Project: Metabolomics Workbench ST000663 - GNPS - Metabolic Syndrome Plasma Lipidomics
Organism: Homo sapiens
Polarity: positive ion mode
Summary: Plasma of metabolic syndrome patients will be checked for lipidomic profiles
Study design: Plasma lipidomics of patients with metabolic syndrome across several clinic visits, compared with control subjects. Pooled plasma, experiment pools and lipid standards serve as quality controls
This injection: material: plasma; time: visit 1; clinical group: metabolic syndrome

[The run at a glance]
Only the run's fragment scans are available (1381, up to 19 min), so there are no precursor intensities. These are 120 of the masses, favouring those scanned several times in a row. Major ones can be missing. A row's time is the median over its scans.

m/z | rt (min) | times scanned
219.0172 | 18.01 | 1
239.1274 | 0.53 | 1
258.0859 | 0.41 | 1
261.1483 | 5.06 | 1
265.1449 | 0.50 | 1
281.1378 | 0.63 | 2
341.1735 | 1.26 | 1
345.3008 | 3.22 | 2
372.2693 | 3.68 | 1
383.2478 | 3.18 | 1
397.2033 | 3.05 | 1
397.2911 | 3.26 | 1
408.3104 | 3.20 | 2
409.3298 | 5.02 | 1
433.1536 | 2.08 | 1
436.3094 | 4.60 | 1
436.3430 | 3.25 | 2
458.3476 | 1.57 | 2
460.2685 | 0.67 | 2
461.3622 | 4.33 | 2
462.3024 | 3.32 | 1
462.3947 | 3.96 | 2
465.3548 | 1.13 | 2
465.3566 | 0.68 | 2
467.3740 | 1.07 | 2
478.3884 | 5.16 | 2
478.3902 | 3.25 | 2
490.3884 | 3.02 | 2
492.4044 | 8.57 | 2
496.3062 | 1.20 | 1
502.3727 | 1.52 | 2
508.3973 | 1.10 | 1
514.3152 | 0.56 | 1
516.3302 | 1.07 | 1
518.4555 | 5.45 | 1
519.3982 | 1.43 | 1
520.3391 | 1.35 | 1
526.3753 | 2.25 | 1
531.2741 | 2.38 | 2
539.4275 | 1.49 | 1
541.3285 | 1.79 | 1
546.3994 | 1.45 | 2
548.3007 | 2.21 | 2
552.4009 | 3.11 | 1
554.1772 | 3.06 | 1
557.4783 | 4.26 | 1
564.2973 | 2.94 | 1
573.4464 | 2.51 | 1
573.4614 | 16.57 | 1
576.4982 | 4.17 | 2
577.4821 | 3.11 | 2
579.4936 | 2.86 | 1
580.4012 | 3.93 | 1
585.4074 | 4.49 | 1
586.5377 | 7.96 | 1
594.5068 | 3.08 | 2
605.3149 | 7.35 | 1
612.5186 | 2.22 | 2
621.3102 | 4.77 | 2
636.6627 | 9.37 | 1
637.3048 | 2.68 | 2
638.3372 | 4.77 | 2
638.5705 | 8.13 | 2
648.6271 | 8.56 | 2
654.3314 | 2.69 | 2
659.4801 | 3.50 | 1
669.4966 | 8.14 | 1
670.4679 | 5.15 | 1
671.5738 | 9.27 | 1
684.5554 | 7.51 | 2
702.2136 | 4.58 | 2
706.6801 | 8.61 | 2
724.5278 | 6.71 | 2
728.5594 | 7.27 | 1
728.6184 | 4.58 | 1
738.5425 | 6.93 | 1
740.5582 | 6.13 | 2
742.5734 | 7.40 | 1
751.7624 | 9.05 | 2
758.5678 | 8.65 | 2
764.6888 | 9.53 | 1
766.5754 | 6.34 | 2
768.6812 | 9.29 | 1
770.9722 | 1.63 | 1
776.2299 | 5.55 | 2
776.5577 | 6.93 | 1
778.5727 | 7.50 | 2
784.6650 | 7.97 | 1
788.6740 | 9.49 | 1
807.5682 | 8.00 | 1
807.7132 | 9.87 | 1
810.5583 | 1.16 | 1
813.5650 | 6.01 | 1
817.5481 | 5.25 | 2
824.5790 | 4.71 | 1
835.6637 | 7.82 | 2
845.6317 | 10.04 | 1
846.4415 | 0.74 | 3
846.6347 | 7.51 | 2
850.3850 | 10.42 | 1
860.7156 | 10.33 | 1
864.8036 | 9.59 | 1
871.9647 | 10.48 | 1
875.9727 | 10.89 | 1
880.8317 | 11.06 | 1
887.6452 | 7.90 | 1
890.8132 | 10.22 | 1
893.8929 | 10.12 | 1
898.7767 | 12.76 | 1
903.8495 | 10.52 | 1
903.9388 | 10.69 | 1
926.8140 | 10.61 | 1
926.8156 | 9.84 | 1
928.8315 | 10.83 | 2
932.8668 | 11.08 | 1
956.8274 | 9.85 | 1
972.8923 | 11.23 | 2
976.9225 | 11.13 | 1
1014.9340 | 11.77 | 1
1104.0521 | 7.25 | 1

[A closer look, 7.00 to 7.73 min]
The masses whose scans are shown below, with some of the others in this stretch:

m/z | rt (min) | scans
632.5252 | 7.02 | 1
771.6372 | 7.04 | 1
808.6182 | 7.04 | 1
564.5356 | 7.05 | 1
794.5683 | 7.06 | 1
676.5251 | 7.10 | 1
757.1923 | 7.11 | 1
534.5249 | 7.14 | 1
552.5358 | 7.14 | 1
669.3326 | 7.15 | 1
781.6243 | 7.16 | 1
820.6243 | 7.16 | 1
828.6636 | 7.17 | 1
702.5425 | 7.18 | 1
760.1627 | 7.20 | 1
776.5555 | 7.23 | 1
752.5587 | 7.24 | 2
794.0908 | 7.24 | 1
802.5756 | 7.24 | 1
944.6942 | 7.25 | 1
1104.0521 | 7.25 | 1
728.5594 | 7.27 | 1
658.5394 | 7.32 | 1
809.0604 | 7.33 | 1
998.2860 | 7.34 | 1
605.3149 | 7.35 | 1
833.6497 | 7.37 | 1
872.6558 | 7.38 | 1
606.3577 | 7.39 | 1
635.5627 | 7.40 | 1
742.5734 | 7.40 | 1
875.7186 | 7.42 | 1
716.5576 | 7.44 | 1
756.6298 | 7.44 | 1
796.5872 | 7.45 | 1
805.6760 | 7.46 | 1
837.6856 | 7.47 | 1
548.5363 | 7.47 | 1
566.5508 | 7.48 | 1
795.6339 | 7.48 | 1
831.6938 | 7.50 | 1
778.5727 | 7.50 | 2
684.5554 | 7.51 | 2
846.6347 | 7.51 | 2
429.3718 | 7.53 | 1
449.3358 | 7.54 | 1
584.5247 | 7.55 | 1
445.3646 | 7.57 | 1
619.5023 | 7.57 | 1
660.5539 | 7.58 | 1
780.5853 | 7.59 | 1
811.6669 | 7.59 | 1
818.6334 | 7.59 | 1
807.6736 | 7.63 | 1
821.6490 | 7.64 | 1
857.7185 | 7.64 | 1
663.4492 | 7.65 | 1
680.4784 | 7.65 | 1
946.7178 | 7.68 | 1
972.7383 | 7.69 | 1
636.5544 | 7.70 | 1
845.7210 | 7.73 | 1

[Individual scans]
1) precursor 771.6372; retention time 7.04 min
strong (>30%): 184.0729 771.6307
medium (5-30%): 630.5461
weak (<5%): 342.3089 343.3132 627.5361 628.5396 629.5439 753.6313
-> Fragments are those of a sphingomyelin. Mass fits SM 39:2;O2, C44H87N2O6P, as [M+H]+. Sum composition; the individual chains are not resolved.
Assigned peaks: 771.6307 = C44H88N2O6P+ precursor | 184.0729 = C5H15NO4P+

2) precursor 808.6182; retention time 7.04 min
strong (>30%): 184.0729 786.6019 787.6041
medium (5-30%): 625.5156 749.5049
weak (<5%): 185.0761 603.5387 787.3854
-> Best ion formula, uncertain: C45H88NNaO7P+. This ion alone may not settle the call.

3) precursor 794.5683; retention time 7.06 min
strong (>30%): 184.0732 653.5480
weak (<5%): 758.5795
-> Ion formula C45H81NO8P+; adduct and structure open.

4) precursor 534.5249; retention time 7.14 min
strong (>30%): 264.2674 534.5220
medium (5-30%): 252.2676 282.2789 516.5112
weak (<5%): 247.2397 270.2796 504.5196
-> Ion formula C35H68NO2+; adduct and structure open. Class: Sphingolipids.
Assigned peaks: 534.5220 = C35H68NO2+ precursor | 516.5112 = C35H66NO+ (H2O lost) | 282.2789 = C18H36NO+ | 264.2674 = C18H34N+ | 252.2676 = C17H34N+

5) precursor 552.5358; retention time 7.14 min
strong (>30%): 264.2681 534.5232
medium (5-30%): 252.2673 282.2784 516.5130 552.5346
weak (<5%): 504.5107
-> The fragments point to ceramide: Cer 18:1;O2/17:0, C35H69NO3, [M+H]+.
Assigned peaks: 552.5346 = C35H70NO3+ precursor | 534.5232 = C35H68NO2+ (H2O lost) | 516.5130 = C35H66NO+ (2 H2O lost) | 282.2784 = C18H36NO+ | 264.2681 = C18H34N+ | 252.2673 = C17H34N+

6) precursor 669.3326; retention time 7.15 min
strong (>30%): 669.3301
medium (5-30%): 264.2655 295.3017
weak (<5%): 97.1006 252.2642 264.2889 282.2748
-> Fragments with one fitting formula: 97.1006 C7H13+. Ranked ion formulas (unconfirmed): C41H46N2NaO5+, score 0.12.

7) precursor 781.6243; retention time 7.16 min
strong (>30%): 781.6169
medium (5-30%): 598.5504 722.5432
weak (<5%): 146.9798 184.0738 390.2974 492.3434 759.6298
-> C43H87N2NaO6P+; most likely C43H87N2O6P as [M+Na]+. No structure assigned. Class: Sphingolipids.
Assigned peaks: 781.6169 = C43H87N2NaO6P+ precursor | 722.5432 = C40H78NNaO6P+ (C3H9N lost)

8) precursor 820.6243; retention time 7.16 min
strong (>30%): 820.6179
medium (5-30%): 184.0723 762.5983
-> C48H87NO7P+; most likely C48H86NO7P as [M+H]+. No structure assigned. Class: Glycerophospholipids.
Assigned peaks: 820.6179 = C48H87NO7P+ precursor | 762.5983 = C46H83O6P+• | 184.0723 = C5H15NO4P+

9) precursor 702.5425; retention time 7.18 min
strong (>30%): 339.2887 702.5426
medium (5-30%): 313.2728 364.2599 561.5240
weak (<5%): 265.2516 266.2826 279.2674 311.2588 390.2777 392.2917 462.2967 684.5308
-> C39H77NO7P+; most likely C39H76NO7P as [M+H]+. No structure assigned. Class: Glycerophospholipids.
Assigned peaks: 702.5426 = C39H77NO7P+ precursor | 561.5240 = C37H69O3+ | 462.2967 = C23H45NO6P+ | 390.2777 = C20H41NO4P+ | 364.2599 = C18H39NO4P+ | 339.2887 = C21H39O3+ | 313.2728 = C19H37O3+ | 311.2588 = C19H35O3+ | 279.2674 = C19H35O+

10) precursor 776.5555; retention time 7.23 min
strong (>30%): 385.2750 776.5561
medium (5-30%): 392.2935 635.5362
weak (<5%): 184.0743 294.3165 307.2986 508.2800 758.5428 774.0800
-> A weak lead: PE O-40:7, C45H78NO7P, [M+H]+.
Assigned peaks: 776.5561 = C45H79NO7P+ precursor | 508.2800 = C27H43NO6P+ | 385.2750 = C25H37O3+ | 307.2986 = C21H39O+

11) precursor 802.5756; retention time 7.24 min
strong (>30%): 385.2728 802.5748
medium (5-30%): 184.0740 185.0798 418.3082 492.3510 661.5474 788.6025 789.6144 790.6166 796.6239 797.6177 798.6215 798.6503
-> Ion formula C47H81NO7P+; adduct and structure open.

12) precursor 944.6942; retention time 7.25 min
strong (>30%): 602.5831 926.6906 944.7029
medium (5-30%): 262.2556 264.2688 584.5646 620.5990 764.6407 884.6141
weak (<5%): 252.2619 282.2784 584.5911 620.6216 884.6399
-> A weak lead: Hex2Cer 40:2;O2, C52H97NO13, [M+H]+.
Assigned peaks: 944.7029 = C52H98NO13+ precursor | 926.6906 = C52H96NO12+ (H2O lost) | 884.6399 = C49H90NO12+ (C3H8O lost) | 764.6407 = C46H86NO7+ | 620.5990 = C40H78NO3+ | 602.5831 = C40H76NO2+ | 584.5646 = C36H74NO4+ | 264.2688 = C18H34N+

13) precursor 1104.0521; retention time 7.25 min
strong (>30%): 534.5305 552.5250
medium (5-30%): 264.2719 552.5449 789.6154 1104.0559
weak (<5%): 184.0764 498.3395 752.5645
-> Best ion formula, uncertain: C70H139N2O6+. This scan alone may not settle the call. Much of the strong signal is not assigned to this ion.

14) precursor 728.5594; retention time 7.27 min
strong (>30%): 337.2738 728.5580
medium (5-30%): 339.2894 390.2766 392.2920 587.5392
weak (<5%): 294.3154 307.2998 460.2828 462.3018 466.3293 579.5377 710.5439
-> A weak lead: PE O-36:3, C41H78NO7P, [M+H]+.
Assigned peaks: 728.5580 = C41H79NO7P+ precursor | 710.5439 = C41H77NO6P+ (H2O lost) | 587.5392 = C39H71O3+ | 460.2828 = C23H43NO6P+ | 339.2894 = C21H39O3+ | 337.2738 = C21H37O3+ | 307.2998 = C21H39O+

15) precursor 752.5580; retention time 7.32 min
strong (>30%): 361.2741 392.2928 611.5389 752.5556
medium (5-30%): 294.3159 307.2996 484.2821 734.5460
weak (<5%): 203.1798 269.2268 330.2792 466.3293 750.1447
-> Lipid PE O-38:5 (C43H78NO7P, [M+H]+); chains and positions are not fixed.
Assigned peaks: 752.5556 = C43H79NO7P+ precursor | 734.5460 = C43H77NO6P+ (H2O lost) | 611.5389 = C41H71O3+ | 484.2821 = C25H43NO6P+ | 361.2741 = C23H37O3+ | 307.2996 = C21H39O+ | 294.3159 = C20H40N+ | 269.2268 = C20H29+ | 203.1798 = C15H23+

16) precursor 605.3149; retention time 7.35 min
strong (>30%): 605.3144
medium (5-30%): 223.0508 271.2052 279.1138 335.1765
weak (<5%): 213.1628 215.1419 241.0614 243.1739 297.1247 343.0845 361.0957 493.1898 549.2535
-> C33H50O6P2, [M+H]+: Bis (2,4-di-tert-butylphenyl) pentaerythritol diphosphite or an isomer (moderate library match). CC(C)(C)c1ccc(OP2OCC3(CO2)COP(Oc2ccc(C(C)(C)C)cc2C(C)(C)C)OC3)c(C(C)(C)C)c1.
Assigned peaks: 605.3144 = C33H51O6P2+ precursor | 271.2052 = C19H27O+ | 243.1739 = C17H23O+ | 215.1419 = C15H19O+ | 213.1628 = C16H21+

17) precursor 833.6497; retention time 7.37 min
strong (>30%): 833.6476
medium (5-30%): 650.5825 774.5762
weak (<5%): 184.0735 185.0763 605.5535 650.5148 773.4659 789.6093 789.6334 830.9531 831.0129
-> Lipid SM 42:3;O2 (C47H91N2O6P, [M+Na]+); chains and positions are not fixed.
Assigned peaks: 833.6476 = C47H91N2NaO6P+ precursor | 774.5762 = C44H82NNaO6P+ (C3H9N lost)

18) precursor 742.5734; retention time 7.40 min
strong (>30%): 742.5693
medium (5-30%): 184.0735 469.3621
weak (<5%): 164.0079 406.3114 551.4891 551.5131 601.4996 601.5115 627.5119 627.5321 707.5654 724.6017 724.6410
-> [M+H]+ of PC O-34:3, C42H80NO7P (rule-based lipid annotation).
Assigned peaks: 742.5693 = C42H81NO7P+ precursor | 627.5321 = C41H71O4+ | 627.5119 = C37H72O5P+ | 469.3621 = C24H54O6P+ | 406.3114 = C28H40NO+ | 184.0735 = C5H15NO4P+

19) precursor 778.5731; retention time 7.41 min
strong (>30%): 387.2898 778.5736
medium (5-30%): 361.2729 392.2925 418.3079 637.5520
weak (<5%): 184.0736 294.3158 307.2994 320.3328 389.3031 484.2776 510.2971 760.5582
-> A weak lead: PE O-40:6, C45H80NO7P, [M+H]+.
Assigned peaks: 778.5736 = C45H81NO7P+ precursor | 510.2971 = C27H45NO6P+ | 387.2898 = C25H39O3+ | 361.2729 = C23H37O3+

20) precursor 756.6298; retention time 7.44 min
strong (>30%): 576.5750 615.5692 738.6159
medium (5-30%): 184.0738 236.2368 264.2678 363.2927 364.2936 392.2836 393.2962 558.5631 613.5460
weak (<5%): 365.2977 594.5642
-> Ion formula C44H86NO8+; adduct and structure open. Class: Sphingolipids.
Assigned peaks: 615.5692 = C41H75O3+ | 594.5642 = C41H72NO+ | 576.5750 = C38H74NO2+ | 558.5631 = C38H72NO+ | 363.2927 = C26H37N+• | 264.2678 = C18H34N+ | 236.2368 = C16H30N+

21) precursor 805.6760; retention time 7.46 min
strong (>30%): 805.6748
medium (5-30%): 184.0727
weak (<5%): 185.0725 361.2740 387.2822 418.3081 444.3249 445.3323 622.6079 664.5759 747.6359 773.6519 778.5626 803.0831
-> Probably SM 40:0;O3, C45H93N2O7P, as [M+H]+.
Assigned peaks: 805.6748 = C45H94N2O7P+ precursor | 773.6519 = C44H90N2O6P+ (CH4O lost) | 747.6359 = C42H88N2O6P+ (C3H6O lost) | 361.2740 = C23H37O3+ | 184.0727 = C5H15NO4P+

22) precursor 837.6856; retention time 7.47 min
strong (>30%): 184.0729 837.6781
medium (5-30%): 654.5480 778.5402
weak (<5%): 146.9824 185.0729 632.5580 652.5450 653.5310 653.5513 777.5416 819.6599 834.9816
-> Probably SM 44:4;O2, C49H93N2O6P, as [M+H]+.
Assigned peaks: 837.6781 = C49H94N2O6P+ precursor | 652.5450 = C39H75NO4P+ | 184.0729 = C5H15NO4P+

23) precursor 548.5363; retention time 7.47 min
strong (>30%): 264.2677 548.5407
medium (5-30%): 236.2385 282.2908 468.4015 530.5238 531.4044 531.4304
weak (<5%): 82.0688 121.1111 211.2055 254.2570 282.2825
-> Ion formula C36H70NO2+; adduct and structure open. Class: Sphingolipids. This scan alone may not settle the call.
Assigned peaks: 548.5407 = C36H70NO2+ precursor | 264.2677 = C18H34N+ | 236.2385 = C16H30N+

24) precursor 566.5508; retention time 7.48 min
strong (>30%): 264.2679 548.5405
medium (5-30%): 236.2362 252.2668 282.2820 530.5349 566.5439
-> Level 3: Cer 18:1;O2/18:0 | C36H71NO3 | [M+H]+. Double-bond positions are not determined.
Assigned peaks: 548.5405 = C36H70NO2+ (H2O lost) | 264.2679 = C18H34N+ | 252.2668 = C17H34N+ | 236.2362 = C16H30N+

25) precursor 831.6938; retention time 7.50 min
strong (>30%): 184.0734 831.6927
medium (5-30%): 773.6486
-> C47H96N2O7P+; most likely C47H95N2O7P as [M+H]+. No structure assigned. This scan alone may not settle the call.
Assigned peaks: 831.6927 = C47H96N2O7P+ precursor | 773.6486 = C44H90N2O6P+ (C3H6O lost) | 184.0734 = C5H15NO4P+

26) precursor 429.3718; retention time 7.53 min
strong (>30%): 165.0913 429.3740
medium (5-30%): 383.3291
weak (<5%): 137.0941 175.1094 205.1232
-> C29H49O2+; most likely C29H48O2 as [M+H]+. No structure assigned. Class: Prenol lipids.
Chance of each structure for C29H48O2 [M+H]+: Cc1c(C)c2c(c(C)c1O)CCC(C)(C=CCC(C)CCCC(C)CCCC(C)C)O2 0.19 | Cc1c(C)c2c(c(C)c1O)CCC(C)(CCCC(C)CCCC(C)CCC1CC1C)O2 0.05 | C=C(C)C(CCC(C)CCCC(C)C)CCC1(C)CCc2c(C)c(O)c(C)c(C)c2O1 0.04 | CCCCCCCCCCCCCC=CCC1(C)CCc2c(C)c(O)c(C)c(C)c2O1 0.03 | something else 0.69
Assigned peaks: 429.3740 = C29H49O2+ precursor | 383.3291 = C27H43O+ (C2H6O lost) | 165.0913 = C10H13O2+

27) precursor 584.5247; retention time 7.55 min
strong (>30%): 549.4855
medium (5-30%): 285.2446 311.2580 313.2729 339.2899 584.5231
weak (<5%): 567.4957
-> C35H70NO5+; most likely C35H66O5 as [M+NH4]+. No structure assigned. Class: Glycerolipids.
Assigned peaks: 584.5231 = C35H70NO5+ precursor | 549.4855 = C35H65O4+ (H2O + NH3 lost) | 339.2899 = C21H39O3+ | 313.2729 = C19H37O3+ | 311.2580 = C19H35O3+

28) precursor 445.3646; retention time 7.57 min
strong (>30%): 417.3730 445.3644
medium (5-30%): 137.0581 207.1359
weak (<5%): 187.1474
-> Best ion formula, uncertain: C29H49O3+. This scan alone may not settle the call.
Chance of each structure for C29H48O3 [M+H]+: b-hydroxy-4b-methyl-5a-cholest-7-ene-4a-carboxylate, CC(C)CCCC(C)C1CCC2C3=CCC4C(C)(CCC(O)C4(C)C(=O)O)C3CCC21C 0.11 | CC(C)CCCC(C)C1CCC2C3CCC4C(C)(C)OC5CC(=O)OCC54C3CCC12C 0.07 | CC(C)CCCC(C)C1CCC2(C)C3C(=O)CC4C(C)C(O)CCC4(C)C34OC4CC12C 0.04 | something else 0.78
Assigned peaks: 445.3644 = C29H49O3+ precursor | 417.3730 = C28H49O2+ (CO lost) | 187.1474 = C14H19+

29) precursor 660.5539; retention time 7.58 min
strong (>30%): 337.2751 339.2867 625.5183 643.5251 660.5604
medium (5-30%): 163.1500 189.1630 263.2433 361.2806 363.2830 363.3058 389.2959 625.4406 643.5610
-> C41H74NO5+; most likely C41H70O5 as [M+NH4]+. No structure assigned. Class: Glycerolipids. This scan alone may not settle the call.
Assigned peaks: 660.5604 = C41H74NO5+ precursor | 643.5251 = C41H71O5+ (NH3 lost) | 625.5183 = C41H69O4+ (H2O + NH3 lost) | 337.2751 = C21H37O3+ | 189.1630 = C14H21+

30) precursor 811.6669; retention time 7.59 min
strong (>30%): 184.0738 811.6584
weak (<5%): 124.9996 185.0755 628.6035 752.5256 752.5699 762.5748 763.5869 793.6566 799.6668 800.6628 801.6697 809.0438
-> [M+H]+ of SM 42:3;O2, C47H91N2O6P (rule-based lipid annotation).
Assigned peaks: 184.0738 = C5H15NO4P+

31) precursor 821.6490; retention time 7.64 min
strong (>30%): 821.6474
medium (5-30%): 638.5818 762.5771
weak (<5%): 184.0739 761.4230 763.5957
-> C46H91N2NaO6P+; most likely C46H91N2O6P as [M+Na]+. No structure assigned. Class: Sphingolipids.
Assigned peaks: 821.6474 = C46H91N2NaO6P+ precursor | 763.5957 = C44H85NaO6P+ (C2H6N2 lost) | 762.5771 = C43H82NNaO6P+ (C3H9N lost)

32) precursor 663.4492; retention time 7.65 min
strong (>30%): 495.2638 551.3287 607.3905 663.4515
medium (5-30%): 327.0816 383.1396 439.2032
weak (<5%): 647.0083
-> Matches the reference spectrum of Tris(2,4-di-tert-butylphenyl)phosphate. Formula C42H63O4P, ion [M+H]+, structure CC(C)(C)c1ccc(OP(=O)(Oc2ccc(C(C)(C)C)cc2C(C)(C)C)Oc2ccc(C(C)(C)C)cc2C(C)(C)C)c(C(C)(C)C)c1. Stereochemistry is not determined. Class: Organic acids and derivatives > Organic phosphoric acids and derivatives.
Assigned peaks: 663.4515 = C42H64O4P+ precursor | 607.3905 = C38H56O4P+ (C4H8 lost) | 551.3287 = C34H48O4P+ | 495.2638 = C30H40O4P+ | 439.2032 = C26H32O4P+ | 383.1396 = C22H24O4P+

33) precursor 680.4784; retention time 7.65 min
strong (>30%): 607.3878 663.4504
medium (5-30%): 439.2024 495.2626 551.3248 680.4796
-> Appears at about the same time as scan 32, and the two masses fit one molecule, C42H63O4P, as [M+H]+ there and [M+NH4]+ here. [M+NH4]+ of C42H63O4P; probably Tris(2,4-di-tert-butylphenyl)phosphate, CC(C)(C)c1ccc(OP(=O)(Oc2ccc(C(C)(C)C)cc2C(C)(C)C)Oc2ccc(C(C)(C)C)cc2C(C)(C)C)c(C(C)(C)C)c1 or a near isomer. Class: Organic phosphoric acids and derivatives.
Chance of each structure for C42H63O4P [M+NH4]+: Tris(2,4-di-tert-butylphenyl)phosphate, CC(C)(C)c1ccc(OP(=O)(Oc2ccc(C(C)(C)C)cc2C(C)(C)C)Oc2ccc(C(C)(C)C)cc2C(C)(C)C)c(C(C)(C)C)c1 0.39 | tris(3,5-ditert-butylphenyl) phosphate, CC(C)(C)c1cc(OP(=O)(Oc2cc(C(C)(C)C)cc(C(C)(C)C)c2)Oc2cc(C(C)(C)C)cc(C(C)(C)C)c2)cc(C(C)(C)C)c1 0.04 | something else 0.57
Assigned peaks: 680.4796 = C42H67NO4P+ precursor | 663.4504 = C42H64O4P+ (NH3 lost) | 607.3878 = C38H56O4P+ (C4H11N lost) | 551.3248 = C34H48O4P+ | 495.2626 = C30H40O4P+ | 439.2024 = C26H32O4P+

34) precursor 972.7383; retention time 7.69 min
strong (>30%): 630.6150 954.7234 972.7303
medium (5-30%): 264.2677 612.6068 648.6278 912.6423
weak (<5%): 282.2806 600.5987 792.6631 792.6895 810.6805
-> A weak lead: Hex2Cer 42:2;O2, C54H101NO13, [M+H]+.
Assigned peaks: 972.7303 = C54H102NO13+ precursor | 954.7234 = C54H100NO12+ (H2O lost) | 648.6278 = C42H82NO3+ | 630.6150 = C42H80NO2+ | 612.6068 = C42H78NO+ | 264.2677 = C18H34N+

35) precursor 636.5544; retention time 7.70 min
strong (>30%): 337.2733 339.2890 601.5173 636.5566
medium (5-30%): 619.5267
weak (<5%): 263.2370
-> Level 3: DG 18:1_18:2 | C39H70O5 | [M+NH4]+.
Assigned peaks: 636.5566 = C39H74NO5+ precursor | 619.5267 = C39H71O5+ (NH3 lost) | 601.5173 = C39H69O4+ (H2O + NH3 lost) | 339.2890 = C21H39O3+ | 337.2733 = C21H37O3+

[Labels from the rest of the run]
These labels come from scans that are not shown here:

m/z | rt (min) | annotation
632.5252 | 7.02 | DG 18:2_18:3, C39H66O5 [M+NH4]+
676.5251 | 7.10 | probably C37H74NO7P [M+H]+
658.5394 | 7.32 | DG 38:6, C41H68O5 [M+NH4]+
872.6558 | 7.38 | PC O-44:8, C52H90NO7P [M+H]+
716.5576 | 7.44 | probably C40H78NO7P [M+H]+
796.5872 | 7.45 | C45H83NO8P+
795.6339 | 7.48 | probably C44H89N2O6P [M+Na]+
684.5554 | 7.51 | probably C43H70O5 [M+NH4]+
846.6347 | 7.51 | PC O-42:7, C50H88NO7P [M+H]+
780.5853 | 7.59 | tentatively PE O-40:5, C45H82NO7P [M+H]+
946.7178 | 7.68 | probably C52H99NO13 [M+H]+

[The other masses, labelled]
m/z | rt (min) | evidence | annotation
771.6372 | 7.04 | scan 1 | SM 39:2;O2, C44H87N2O6P [M+H]+
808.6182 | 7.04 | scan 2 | tentatively C45H88NNaO7P+
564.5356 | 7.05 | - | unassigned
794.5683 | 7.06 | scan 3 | probably C45H81NO8P+
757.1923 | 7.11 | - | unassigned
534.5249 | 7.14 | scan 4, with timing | probably [M+H-H2O]+ of the molecule that gives 552.5358 (Cer 18:1;O2/17:0)
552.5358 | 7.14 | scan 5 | Cer 18:1;O2/17:0, C35H69NO3 [M+H]+
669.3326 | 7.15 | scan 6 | unassigned
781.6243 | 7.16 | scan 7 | probably C43H87N2O6P [M+Na]+
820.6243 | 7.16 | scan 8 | probably C48H86NO7P [M+H]+
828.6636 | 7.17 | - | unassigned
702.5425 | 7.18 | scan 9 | probably C39H76NO7P [M+H]+
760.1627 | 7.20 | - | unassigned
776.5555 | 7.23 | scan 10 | tentatively PE O-40:7, C45H78NO7P [M+H]+
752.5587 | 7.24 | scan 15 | PE O-38:5, C43H78NO7P [M+H]+
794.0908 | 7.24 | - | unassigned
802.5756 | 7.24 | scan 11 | probably C47H81NO7P+
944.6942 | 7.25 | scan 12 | tentatively Hex2Cer 40:2;O2, C52H97NO13 [M+H]+
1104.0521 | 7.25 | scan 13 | tentatively C70H139N2O6+ (the spectrum may be mixed)
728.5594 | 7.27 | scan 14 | tentatively PE O-36:3, C41H78NO7P [M+H]+
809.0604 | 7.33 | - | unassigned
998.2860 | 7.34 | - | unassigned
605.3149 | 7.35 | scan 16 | tentatively Bis (2,4-di-tert-butylphenyl) pentaerythritol diphosphite or an isomer, C33H50O6P2 [M+H]+, usually a lab contaminant
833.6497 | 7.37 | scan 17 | SM 42:3;O2, C47H91N2O6P [M+Na]+
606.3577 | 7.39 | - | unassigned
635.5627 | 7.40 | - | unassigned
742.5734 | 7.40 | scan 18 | PC O-34:3, C42H80NO7P [M+H]+
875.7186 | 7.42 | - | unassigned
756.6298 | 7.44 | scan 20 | C44H86NO8+
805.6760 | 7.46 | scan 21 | likely SM 40:0;O3, C45H93N2O7P [M+H]+
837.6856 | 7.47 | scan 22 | likely SM 44:4;O2, C49H93N2O6P [M+H]+
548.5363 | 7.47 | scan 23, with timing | probably [M+H-H2O]+ of the molecule that gives 566.5508 (Cer 18:1;O2/18:0)
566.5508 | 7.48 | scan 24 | Cer 18:1;O2/18:0, C36H71NO3 [M+H]+
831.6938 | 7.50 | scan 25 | probably C47H95N2O7P [M+H]+
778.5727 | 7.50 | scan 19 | tentatively PE O-40:6, C45H80NO7P [M+H]+
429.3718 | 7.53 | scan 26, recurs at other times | probably C29H48O2 [M+H]+ (perhaps background, or a peak's tail)
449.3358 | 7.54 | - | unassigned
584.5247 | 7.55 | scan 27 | probably C35H66O5 [M+NH4]+
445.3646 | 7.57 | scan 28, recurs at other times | tentatively C29H49O3+ (perhaps background, or a peak's tail)
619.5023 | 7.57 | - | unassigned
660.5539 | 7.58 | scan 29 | probably C41H70O5 [M+NH4]+
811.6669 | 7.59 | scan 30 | SM 42:3;O2, C47H91N2O6P [M+H]+
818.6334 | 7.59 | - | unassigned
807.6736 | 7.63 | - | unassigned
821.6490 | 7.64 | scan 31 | probably C46H91N2O6P [M+Na]+
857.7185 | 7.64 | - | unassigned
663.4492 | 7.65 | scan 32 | putatively Tris(2,4-di-tert-butylphenyl)phosphate, C42H63O4P [M+H]+, usually a lab contaminant
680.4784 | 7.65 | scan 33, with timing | probably [M+NH4]+ of the molecule that gives 663.4492 (putatively Tris(2,4-di-tert-butylphenyl)phosphate), usually a lab contaminant
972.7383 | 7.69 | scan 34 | tentatively Hex2Cer 42:2;O2, C54H101NO13 [M+H]+
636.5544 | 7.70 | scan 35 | DG 18:1_18:2, C39H70O5 [M+NH4]+
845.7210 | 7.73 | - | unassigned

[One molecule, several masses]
- At 7.14 min, 2 masses probably come from one molecule, Cer 18:1;O2/17:0 (C35H69NO3): 552.5358 [M+H]+ and 534.5249 [M+H-H2O]+.
- At 7.48 min, 2 masses probably come from one molecule, Cer 18:1;O2/18:0 (C36H71NO3): 566.5508 [M+H]+ and 548.5363 [M+H-H2O]+.
- At 7.65 min, 2 masses probably come from one molecule, putatively Tris(2,4-di-tert-butylphenyl)phosphate (C42H63O4P), usually a lab contaminant: 663.4492 [M+H]+ and 680.4784 [M+NH4]+.